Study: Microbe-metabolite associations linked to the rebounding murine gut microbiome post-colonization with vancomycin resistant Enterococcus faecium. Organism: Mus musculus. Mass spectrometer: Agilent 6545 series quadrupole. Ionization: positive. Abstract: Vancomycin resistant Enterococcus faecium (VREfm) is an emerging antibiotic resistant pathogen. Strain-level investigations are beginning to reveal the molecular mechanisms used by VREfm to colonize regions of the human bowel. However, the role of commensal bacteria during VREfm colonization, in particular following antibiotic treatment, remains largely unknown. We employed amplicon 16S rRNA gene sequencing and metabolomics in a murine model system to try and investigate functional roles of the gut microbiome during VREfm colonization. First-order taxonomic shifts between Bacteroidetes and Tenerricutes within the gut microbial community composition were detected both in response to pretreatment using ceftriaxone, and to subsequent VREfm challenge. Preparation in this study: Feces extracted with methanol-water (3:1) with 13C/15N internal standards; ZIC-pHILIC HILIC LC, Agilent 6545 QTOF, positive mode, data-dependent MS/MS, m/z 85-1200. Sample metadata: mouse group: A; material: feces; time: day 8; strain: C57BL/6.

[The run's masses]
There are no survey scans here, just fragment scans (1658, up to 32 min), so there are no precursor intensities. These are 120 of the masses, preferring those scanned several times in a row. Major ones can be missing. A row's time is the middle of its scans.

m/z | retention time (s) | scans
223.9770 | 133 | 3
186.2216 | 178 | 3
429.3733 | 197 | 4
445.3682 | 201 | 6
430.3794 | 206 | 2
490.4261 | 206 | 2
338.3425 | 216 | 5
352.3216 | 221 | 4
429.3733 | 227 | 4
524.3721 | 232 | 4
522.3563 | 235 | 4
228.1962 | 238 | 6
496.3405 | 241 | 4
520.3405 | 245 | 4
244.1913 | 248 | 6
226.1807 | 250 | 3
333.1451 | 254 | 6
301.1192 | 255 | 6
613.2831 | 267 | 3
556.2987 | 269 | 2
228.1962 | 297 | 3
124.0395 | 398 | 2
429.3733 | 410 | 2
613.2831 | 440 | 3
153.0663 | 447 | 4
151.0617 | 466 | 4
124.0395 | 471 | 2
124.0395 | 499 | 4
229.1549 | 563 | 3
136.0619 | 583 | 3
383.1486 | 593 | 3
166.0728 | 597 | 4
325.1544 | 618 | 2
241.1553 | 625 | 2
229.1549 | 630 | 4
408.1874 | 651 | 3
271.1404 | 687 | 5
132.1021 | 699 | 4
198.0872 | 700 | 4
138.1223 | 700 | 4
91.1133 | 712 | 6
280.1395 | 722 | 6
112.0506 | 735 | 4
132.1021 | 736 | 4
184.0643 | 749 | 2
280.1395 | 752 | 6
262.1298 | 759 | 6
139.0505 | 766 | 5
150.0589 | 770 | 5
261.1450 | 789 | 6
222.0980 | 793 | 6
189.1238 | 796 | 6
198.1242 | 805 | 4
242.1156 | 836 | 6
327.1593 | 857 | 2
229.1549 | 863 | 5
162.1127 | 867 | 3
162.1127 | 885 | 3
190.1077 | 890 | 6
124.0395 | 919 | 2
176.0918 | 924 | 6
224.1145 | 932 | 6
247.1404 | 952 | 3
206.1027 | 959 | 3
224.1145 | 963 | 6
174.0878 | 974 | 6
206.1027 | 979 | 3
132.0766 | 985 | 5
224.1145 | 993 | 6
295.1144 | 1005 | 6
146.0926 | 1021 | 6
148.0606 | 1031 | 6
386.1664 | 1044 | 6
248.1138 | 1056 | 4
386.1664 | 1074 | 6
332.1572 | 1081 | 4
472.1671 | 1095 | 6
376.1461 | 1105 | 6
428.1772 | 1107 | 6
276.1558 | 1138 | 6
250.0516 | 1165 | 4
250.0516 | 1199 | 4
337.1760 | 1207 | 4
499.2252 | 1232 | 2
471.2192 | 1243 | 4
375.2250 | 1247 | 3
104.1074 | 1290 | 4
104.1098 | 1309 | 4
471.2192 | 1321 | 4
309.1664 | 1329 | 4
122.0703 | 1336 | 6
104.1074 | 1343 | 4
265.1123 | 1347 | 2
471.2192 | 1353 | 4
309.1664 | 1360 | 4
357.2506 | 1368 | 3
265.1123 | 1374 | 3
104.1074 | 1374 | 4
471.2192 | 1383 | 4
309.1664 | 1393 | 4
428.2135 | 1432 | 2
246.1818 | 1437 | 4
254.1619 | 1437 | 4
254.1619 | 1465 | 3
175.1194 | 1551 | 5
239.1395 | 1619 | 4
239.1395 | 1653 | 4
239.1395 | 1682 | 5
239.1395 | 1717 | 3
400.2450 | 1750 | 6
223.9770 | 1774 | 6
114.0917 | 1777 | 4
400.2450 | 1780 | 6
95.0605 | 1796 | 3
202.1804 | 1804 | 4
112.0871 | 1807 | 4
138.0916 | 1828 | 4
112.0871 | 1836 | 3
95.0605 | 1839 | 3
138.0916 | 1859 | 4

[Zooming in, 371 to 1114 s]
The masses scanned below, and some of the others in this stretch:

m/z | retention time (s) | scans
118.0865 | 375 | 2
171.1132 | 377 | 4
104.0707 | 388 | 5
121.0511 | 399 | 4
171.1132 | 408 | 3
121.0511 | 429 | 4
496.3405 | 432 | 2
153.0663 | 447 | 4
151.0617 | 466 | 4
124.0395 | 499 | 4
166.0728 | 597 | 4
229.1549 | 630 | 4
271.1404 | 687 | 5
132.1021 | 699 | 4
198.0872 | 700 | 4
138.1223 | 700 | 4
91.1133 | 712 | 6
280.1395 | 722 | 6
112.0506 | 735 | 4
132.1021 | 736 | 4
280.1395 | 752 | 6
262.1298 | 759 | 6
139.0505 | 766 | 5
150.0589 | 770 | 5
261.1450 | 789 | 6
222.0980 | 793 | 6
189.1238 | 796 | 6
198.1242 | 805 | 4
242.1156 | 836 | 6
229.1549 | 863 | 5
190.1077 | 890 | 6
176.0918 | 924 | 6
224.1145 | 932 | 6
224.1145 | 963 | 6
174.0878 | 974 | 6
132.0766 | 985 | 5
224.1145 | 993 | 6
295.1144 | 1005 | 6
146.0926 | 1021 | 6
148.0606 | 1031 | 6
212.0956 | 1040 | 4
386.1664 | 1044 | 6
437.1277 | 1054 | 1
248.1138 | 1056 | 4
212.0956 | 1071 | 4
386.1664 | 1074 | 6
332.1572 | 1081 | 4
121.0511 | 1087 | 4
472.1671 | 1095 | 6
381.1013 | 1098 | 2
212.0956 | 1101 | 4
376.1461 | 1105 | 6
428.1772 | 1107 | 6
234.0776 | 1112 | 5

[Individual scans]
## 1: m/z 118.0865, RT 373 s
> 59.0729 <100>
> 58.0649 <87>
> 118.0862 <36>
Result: Ion formula C5H12NO2+; adduct and structure open. Estimated probability 1.00.
Peak formulas, by exact mass:
  m/z 58.0649 C3H8N+ (loss of C2H4O2)
  m/z 118.0862 C5H12NO2+ precursor

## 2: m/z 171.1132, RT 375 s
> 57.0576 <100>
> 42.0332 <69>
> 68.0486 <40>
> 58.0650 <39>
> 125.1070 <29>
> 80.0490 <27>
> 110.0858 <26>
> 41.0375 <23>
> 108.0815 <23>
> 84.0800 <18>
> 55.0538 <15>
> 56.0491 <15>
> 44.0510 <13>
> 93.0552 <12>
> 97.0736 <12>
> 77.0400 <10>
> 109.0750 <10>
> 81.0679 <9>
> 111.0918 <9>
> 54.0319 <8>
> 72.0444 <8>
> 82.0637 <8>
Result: Ion formula C8H15N2O2+; adduct and structure open. Estimated probability 0.99.
Peak formulas, by exact mass:
  m/z 41.0375 C3H5+
  m/z 42.0332 C2H4N+
  m/z 55.0538 C4H7+
  m/z 56.0491 C3H6N+
  m/z 58.0650 C3H8N+
  m/z 68.0486 C4H6N+
  m/z 72.0444 C3H6NO+ (loss of C5H9NO)
  m/z 80.0490 C5H6N+ (loss of C3H9NO2)
  m/z 84.0800 C5H10N+ (loss of C3H5NO2)
  m/z 108.0815 C7H10N+ (loss of CH5NO2)
  m/z 109.0750 C6H9N2+ (loss of C2H6O2)
  m/z 125.1070 C7H13N2+ (loss of CH2O2)

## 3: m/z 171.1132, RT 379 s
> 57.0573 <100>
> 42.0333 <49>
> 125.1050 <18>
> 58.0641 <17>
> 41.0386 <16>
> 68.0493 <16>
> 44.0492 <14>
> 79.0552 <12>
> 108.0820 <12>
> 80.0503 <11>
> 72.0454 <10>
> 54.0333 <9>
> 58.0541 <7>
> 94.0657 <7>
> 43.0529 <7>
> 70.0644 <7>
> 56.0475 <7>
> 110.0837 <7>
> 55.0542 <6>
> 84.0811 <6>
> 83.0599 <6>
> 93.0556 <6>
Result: Ion C8H15N2O2+, likely [M+H]+ of C8H14N2O2; structure open. Estimated probability 0.94.
Peak formulas, by exact mass:
  m/z 41.0386 C3H5+
  m/z 42.0333 C2H4N+
  m/z 44.0492 C2H6N+
  m/z 54.0333 C3H4N+
  m/z 55.0542 C4H7+
  m/z 58.0641 C3H8N+
  m/z 68.0493 C4H6N+
  m/z 70.0644 C4H8N+
  m/z 80.0503 C5H6N+ (loss of C3H9NO2)
  m/z 83.0599 C4H7N2+ (loss of C4H8O2)
  m/z 84.0811 C5H10N+ (loss of C3H5NO2)
  m/z 94.0657 C6H8N+ (loss of C2H7NO2)

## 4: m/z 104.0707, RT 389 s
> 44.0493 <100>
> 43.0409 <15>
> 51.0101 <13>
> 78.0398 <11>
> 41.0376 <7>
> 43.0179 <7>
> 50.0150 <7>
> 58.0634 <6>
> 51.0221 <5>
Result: Ion C4H10NO2+, likely [M+H]+ of C4H9NO2; structure open. Estimated probability 0.95.
Chance of each structure for C4H9NO2 [M+H]+:
  3-Aminobutanoic acid, CC(N)CC(=O)O, p=29%
  gamma-Aminobutyric acid, NCCCC(=O)O, p=3%
  none of these, p=68%
Peak formulas, by exact mass:
  m/z 41.0376 C3H5+ (loss of CH5NO2)
  m/z 43.0179 C2H3O+ (loss of C2H7NO)
  m/z 44.0493 C2H6N+ (loss of C2H4O2)
  m/z 51.0221 C4H3+ (loss of 2 H2O + NH3)

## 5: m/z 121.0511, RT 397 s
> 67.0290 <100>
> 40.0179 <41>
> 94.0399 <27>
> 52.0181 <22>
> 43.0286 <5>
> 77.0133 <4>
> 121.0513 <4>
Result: Level 2: Purine | C5H4N4 | [M+H]+ | c1ncc2nc[nH]c2n1.
Peak formulas, by exact mass:
  m/z 40.0179 C2H2N+ (loss of C3H3N3)
  m/z 52.0181 C3H2N+ (loss of C2H3N3)
  m/z 67.0290 C3H3N2+ (loss of C2H2N2)
  m/z 94.0399 C4H4N3+ (loss of HCN)
  m/z 121.0513 C5H5N4+ precursor

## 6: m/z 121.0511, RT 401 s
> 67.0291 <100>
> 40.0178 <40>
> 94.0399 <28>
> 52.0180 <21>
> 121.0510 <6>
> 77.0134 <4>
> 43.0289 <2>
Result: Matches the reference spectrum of Purine. Formula C5H4N4, ion [M+H]+, structure c1nc2cncnc2[nH]1.
Peak formulas, by exact mass:
  m/z 40.0178 C2H2N+ (loss of C3H3N3)
  m/z 52.0180 C3H2N+ (loss of C2H3N3)
  m/z 67.0291 C3H3N2+ (loss of C2H2N2)
  m/z 94.0399 C4H4N3+ (loss of HCN)
  m/z 121.0510 C5H5N4+ precursor

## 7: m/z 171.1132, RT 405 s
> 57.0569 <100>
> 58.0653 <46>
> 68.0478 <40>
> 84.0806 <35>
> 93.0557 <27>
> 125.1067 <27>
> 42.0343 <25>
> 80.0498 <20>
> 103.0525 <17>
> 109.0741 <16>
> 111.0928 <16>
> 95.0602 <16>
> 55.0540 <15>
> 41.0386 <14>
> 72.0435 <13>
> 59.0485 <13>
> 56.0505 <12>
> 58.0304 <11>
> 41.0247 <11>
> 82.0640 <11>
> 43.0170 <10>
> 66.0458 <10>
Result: Ion formula C8H15N2O2+; adduct and structure open. Estimated probability 0.99.
Peak formulas, by exact mass:
  m/z 41.0386 C3H5+
  m/z 42.0343 C2H4N+
  m/z 43.0170 C2H3O+
  m/z 55.0540 C4H7+
  m/z 58.0653 C3H8N+
  m/z 59.0485 C3H7O+
  m/z 72.0435 C3H6NO+ (loss of C5H9NO)
  m/z 80.0498 C5H6N+ (loss of C3H9NO2)
  m/z 82.0640 C5H8N+ (loss of C3H7NO2)
  m/z 84.0806 C5H10N+ (loss of C3H5NO2)
  m/z 95.0602 C5H7N2+ (loss of C3H8O2)
  m/z 125.1067 C7H13N2+ (loss of CH2O2)

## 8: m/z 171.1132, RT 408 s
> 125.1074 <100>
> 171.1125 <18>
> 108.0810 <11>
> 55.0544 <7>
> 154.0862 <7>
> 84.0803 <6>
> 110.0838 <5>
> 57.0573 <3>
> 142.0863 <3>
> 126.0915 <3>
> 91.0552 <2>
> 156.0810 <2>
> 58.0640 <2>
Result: Ion C8H15N2O2+, likely [M+H]+ of C8H14N2O2; structure open. Estimated probability 0.88.
Peak formulas, by exact mass:
  m/z 55.0544 C4H7+
  m/z 84.0803 C5H10N+ (loss of C3H5NO2)
  m/z 108.0810 C7H10N+ (loss of CH5NO2)
  m/z 125.1074 C7H13N2+ (loss of CH2O2)
  m/z 154.0862 C8H12NO2+ (loss of NH3)
  m/z 171.1125 C8H15N2O2+ precursor

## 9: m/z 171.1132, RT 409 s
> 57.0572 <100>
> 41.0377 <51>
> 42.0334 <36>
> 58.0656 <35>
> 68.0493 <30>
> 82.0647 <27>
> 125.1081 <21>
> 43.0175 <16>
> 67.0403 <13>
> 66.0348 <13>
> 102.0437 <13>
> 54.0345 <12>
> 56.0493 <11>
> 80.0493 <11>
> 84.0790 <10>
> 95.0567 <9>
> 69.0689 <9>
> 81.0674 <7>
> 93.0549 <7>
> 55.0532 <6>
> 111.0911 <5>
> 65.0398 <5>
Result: Ion C8H15N2O2+, likely [M+H]+ of C8H14N2O2; structure open. Estimated probability 0.93.
Peak formulas, by exact mass:
  m/z 41.0377 C3H5+
  m/z 42.0334 C2H4N+
  m/z 43.0175 C2H3O+
  m/z 54.0345 C3H4N+
  m/z 55.0532 C4H7+
  m/z 56.0493 C3H6N+
  m/z 58.0656 C3H8N+
  m/z 68.0493 C4H6N+
  m/z 69.0689 C5H9+
  m/z 80.0493 C5H6N+ (loss of C3H9NO2)
  m/z 82.0647 C5H8N+ (loss of C3H7NO2)
  m/z 111.0911 C6H11N2+ (loss of C2H4O2)

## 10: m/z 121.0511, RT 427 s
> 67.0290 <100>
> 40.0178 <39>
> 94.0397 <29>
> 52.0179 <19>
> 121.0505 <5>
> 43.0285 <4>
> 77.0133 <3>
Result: [M+H]+, C5H4N4, c1ncc2nc[nH]c2n1, Purine [level 2].
Peak formulas, by exact mass:
  m/z 40.0178 C2H2N+ (loss of C3H3N3)
  m/z 52.0179 C3H2N+ (loss of C2H3N3)
  m/z 67.0290 C3H3N2+ (loss of C2H2N2)
  m/z 94.0397 C4H4N3+ (loss of HCN)
  m/z 121.0505 C5H5N4+ precursor

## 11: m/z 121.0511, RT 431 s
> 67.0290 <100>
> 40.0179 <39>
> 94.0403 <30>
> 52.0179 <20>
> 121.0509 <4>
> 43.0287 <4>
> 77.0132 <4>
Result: Purine, C5H4N4, [M+H]+, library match (level 2). SMILES c1ncc2nc[nH]c2n1.
Peak formulas, by exact mass:
  m/z 40.0179 C2H2N+ (loss of C3H3N3)
  m/z 52.0179 C3H2N+ (loss of C2H3N3)
  m/z 67.0290 C3H3N2+ (loss of C2H2N2)
  m/z 94.0403 C4H4N3+ (loss of HCN)
  m/z 121.0509 C5H5N4+ precursor

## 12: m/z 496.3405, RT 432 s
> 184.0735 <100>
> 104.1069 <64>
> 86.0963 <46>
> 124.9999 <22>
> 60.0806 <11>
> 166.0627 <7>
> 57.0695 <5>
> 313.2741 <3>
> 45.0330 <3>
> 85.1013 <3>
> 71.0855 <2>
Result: Fragments are those of a lysophosphatidylcholine. Mass fits LPC 16:0, C24H50NO7P, as [M+H]+. Branching and the place of the chain on the backbone are not determined.
Peak formulas, by exact mass:
  m/z 57.0695 C4H9+
  m/z 60.0806 C3H10N+
  m/z 86.0963 C5H12N+
  m/z 104.1069 C5H14NO+
  m/z 124.9999 C2H6O4P+
  m/z 166.0627 C5H13NO3P+
  m/z 184.0735 C5H15NO4P+

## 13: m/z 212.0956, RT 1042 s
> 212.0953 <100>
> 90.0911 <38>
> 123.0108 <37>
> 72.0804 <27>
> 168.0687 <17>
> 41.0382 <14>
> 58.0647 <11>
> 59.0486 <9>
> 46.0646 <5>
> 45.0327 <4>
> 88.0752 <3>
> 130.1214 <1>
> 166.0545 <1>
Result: Ion formula C7H18NO4S+; adduct and structure open. Estimated probability 1.00.
Peak formulas, by exact mass:
  m/z 41.0382 C3H5+
  m/z 45.0327 C2H5O+
  m/z 46.0646 C2H8N+
  m/z 58.0647 C3H8N+
  m/z 59.0486 C3H7O+
  m/z 72.0804 C4H10N+
  m/z 88.0752 C4H10NO+
  m/z 90.0911 C4H12NO+
  m/z 123.0108 C3H7O3S+ (loss of C4H11NO)
  m/z 168.0687 C5H14NO3S+ (loss of C2H4O)
  m/z 212.0953 C7H18NO4S+ precursor

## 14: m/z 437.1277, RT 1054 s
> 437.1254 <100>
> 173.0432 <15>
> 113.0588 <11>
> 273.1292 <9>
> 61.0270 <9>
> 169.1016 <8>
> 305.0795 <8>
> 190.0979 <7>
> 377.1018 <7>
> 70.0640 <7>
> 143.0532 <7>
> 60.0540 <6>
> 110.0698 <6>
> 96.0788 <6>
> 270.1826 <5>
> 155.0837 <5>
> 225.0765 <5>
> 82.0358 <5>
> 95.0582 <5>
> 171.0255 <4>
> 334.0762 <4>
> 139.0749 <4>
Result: No formula scored well. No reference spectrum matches.

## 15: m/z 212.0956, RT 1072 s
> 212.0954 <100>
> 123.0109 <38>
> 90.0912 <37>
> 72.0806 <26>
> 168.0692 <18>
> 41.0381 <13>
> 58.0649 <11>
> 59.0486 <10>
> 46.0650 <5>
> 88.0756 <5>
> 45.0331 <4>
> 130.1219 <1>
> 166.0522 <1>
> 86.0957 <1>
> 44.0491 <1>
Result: Ion formula C7H18NO4S+; adduct and structure open. Estimated probability 1.00.
Peak formulas, by exact mass:
  m/z 41.0381 C3H5+
  m/z 45.0331 C2H5O+
  m/z 46.0650 C2H8N+
  m/z 58.0649 C3H8N+
  m/z 59.0486 C3H7O+
  m/z 72.0806 C4H10N+
  m/z 88.0756 C4H10NO+
  m/z 90.0912 C4H12NO+
  m/z 123.0109 C3H7O3S+ (loss of C4H11NO)
  m/z 168.0692 C5H14NO3S+ (loss of C2H4O)
  m/z 212.0954 C7H18NO4S+ precursor

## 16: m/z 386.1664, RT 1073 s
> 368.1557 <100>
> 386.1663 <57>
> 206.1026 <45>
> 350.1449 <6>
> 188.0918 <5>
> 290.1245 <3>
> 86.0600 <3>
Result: Ion C14H28NO11+, likely [M+H]+ of C14H27NO11; structure open.

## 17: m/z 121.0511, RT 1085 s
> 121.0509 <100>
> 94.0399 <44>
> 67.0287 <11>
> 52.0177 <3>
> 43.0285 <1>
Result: [M+H]+ of C5H4N4, probably Purine, c1ncc2nc[nH]c2n1. Estimated probability 0.86.
Chance of each structure for C5H4N4 [M+H]+:
  Purine, c1ncc2nc[nH]c2n1, p=86%
  none of these, p=14%
Peak formulas, by exact mass:
  m/z 52.0177 C3H2N+ (loss of C2H3N3)
  m/z 67.0287 C3H3N2+ (loss of C2H2N2)
  m/z 94.0399 C4H4N3+ (loss of HCN)
  m/z 121.0509 C5H5N4+ precursor

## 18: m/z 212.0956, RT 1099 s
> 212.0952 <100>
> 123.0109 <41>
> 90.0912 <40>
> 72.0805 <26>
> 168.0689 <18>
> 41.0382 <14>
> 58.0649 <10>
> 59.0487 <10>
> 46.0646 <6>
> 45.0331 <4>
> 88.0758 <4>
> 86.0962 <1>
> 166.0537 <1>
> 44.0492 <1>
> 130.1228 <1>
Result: Ion formula C7H18NO4S+; adduct and structure open. Estimated probability 1.00.
Peak formulas, by exact mass:
  m/z 41.0382 C3H5+
  m/z 45.0331 C2H5O+
  m/z 46.0646 C2H8N+
  m/z 58.0649 C3H8N+
  m/z 59.0487 C3H7O+
  m/z 72.0805 C4H10N+
  m/z 88.0758 C4H10NO+
  m/z 90.0912 C4H12NO+
  m/z 123.0109 C3H7O3S+ (loss of C4H11NO)
  m/z 168.0689 C5H14NO3S+ (loss of C2H4O)
  m/z 212.0952 C7H18NO4S+ precursor

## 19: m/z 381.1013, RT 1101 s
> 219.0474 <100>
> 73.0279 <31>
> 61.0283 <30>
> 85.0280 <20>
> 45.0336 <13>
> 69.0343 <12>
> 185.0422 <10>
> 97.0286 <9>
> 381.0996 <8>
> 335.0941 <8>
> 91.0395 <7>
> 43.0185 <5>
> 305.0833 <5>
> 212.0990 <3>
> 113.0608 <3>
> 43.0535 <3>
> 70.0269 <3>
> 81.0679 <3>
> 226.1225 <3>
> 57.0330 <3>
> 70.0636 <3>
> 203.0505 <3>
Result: [M+Na]+ of C12H22O12; probably Lactobionic acid, O=C(O)C(O)C(O)C(OC1OC(CO)C(O)C(O)C1O)C(O)CO or a near isomer. Estimated probability 0.74.
Chance of each structure for C12H22O12 [M+Na]+:
  Lactobionic acid, O=C(O)C(O)C(O)C(OC1OC(CO)C(O)C(O)C1O)C(O)CO, p=22%
  melibionic acid, O=C(O)C(O)C(O)C(O)C(O)COC1OC(CO)C(O)C(O)C1O, p=13%
  OCC1OC(OC2C(CO)OC(O)(O)C(O)C2O)C(O)C(O)C1O, p=4%
  none of these, p=61%
Peak formulas, by exact mass:
  m/z 43.0185 C2H3O+
  m/z 45.0336 C2H5O+
  m/z 61.0283 C2H5O2+
  m/z 69.0343 C4H5O+
  m/z 73.0279 C3H5O2+
  m/z 85.0280 C4H5O2+
  m/z 91.0395 C3H7O3+
  m/z 97.0286 C5H5O2+
  m/z 185.0422 C6H10NaO5+
  m/z 219.0474 C6H12NaO7+
  m/z 305.0833 C10H18NaO9+ (loss of C2H4O3)
  m/z 335.0941 C11H20NaO10+ (loss of CH2O2)
  m/z 381.0996 C12H22NaO12+ precursor

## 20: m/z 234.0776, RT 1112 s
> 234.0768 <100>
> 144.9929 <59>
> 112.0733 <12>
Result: Ion C7H17NNaO4S+, likely [M+Na]+ of C7H17NO4S; structure open. Estimated probability 0.87. Likely class: Organic sulfonic acids and derivatives.
Chance of each structure for C7H17NO4S [M+Na]+:
  C[N+](C)(CCO)CCCS(=O)(=O)[O-], p=50%
  none of these, p=50%
Peak formulas, by exact mass:
  m/z 112.0733 C4H11NNaO+
  m/z 144.9929 C3H6NaO3S+ (loss of C4H11NO)
  m/z 234.0768 C7H17NNaO4S+ precursor

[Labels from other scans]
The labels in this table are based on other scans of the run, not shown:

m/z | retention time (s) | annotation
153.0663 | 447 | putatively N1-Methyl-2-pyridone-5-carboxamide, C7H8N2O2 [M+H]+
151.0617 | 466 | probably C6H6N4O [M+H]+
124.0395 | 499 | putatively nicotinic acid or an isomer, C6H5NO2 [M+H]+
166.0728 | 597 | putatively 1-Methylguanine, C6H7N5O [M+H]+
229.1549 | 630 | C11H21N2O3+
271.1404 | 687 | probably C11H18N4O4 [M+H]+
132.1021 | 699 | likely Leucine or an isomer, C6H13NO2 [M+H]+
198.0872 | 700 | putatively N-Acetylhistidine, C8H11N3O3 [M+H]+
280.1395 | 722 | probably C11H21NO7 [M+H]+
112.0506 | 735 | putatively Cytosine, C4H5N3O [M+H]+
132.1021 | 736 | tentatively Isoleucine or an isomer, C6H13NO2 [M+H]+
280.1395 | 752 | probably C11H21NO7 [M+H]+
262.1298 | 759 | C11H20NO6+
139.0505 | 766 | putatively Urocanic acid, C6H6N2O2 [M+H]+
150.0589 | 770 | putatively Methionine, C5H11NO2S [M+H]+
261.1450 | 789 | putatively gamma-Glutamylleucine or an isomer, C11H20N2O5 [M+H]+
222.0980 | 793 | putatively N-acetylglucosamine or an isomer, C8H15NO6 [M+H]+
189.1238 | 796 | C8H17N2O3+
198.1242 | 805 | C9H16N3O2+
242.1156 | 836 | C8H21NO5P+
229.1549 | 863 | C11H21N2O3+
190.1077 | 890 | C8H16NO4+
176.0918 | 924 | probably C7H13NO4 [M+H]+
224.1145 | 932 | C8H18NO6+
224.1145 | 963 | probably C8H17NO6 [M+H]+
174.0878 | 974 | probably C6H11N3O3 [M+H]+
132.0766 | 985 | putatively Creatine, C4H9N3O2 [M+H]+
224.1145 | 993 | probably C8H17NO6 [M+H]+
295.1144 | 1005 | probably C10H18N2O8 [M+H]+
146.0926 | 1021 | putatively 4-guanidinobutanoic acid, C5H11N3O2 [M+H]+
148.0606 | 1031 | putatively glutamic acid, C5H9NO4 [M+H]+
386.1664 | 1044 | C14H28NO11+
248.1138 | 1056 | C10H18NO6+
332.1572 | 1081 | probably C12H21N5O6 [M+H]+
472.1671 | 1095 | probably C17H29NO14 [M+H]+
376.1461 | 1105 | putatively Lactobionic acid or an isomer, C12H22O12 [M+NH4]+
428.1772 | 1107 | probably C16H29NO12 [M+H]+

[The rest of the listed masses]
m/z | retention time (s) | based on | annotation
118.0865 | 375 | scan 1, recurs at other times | C5H12NO2+ (perhaps background, or a peak's tail)
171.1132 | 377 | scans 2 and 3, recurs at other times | probably C8H14N2O2 [M+H]+ (perhaps background, or a peak's tail)
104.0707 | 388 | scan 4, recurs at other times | probably C4H9NO2 [M+H]+ (perhaps background, or a peak's tail)
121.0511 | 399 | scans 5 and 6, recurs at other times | putatively Purine, C5H4N4 [M+H]+ (perhaps background, or a peak's tail)
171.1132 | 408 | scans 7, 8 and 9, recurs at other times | probably C8H14N2O2 [M+H]+ (perhaps background, or a peak's tail)
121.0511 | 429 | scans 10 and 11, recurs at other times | putatively Purine, C5H4N4 [M+H]+ (perhaps background, or a peak's tail)
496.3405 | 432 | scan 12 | LPC 16:0, C24H50NO7P [M+H]+
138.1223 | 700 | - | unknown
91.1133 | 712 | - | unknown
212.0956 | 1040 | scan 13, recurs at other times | C7H18NO4S+ (perhaps background, or a peak's tail)
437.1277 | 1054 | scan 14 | unknown
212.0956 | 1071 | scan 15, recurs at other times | C7H18NO4S+ (perhaps background, or a peak's tail)
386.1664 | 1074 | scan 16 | probably C14H27NO11 [M+H]+
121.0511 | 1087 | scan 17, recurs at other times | likely Purine, C5H4N4 [M+H]+ (perhaps background, or a peak's tail)
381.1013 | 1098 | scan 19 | likely Lactobionic acid or an isomer, C12H22O12 [M+Na]+
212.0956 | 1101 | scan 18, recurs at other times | C7H18NO4S+ (perhaps background, or a peak's tail)
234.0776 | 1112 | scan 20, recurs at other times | probably C7H17NO4S [M+Na]+ (perhaps background, or a peak's tail)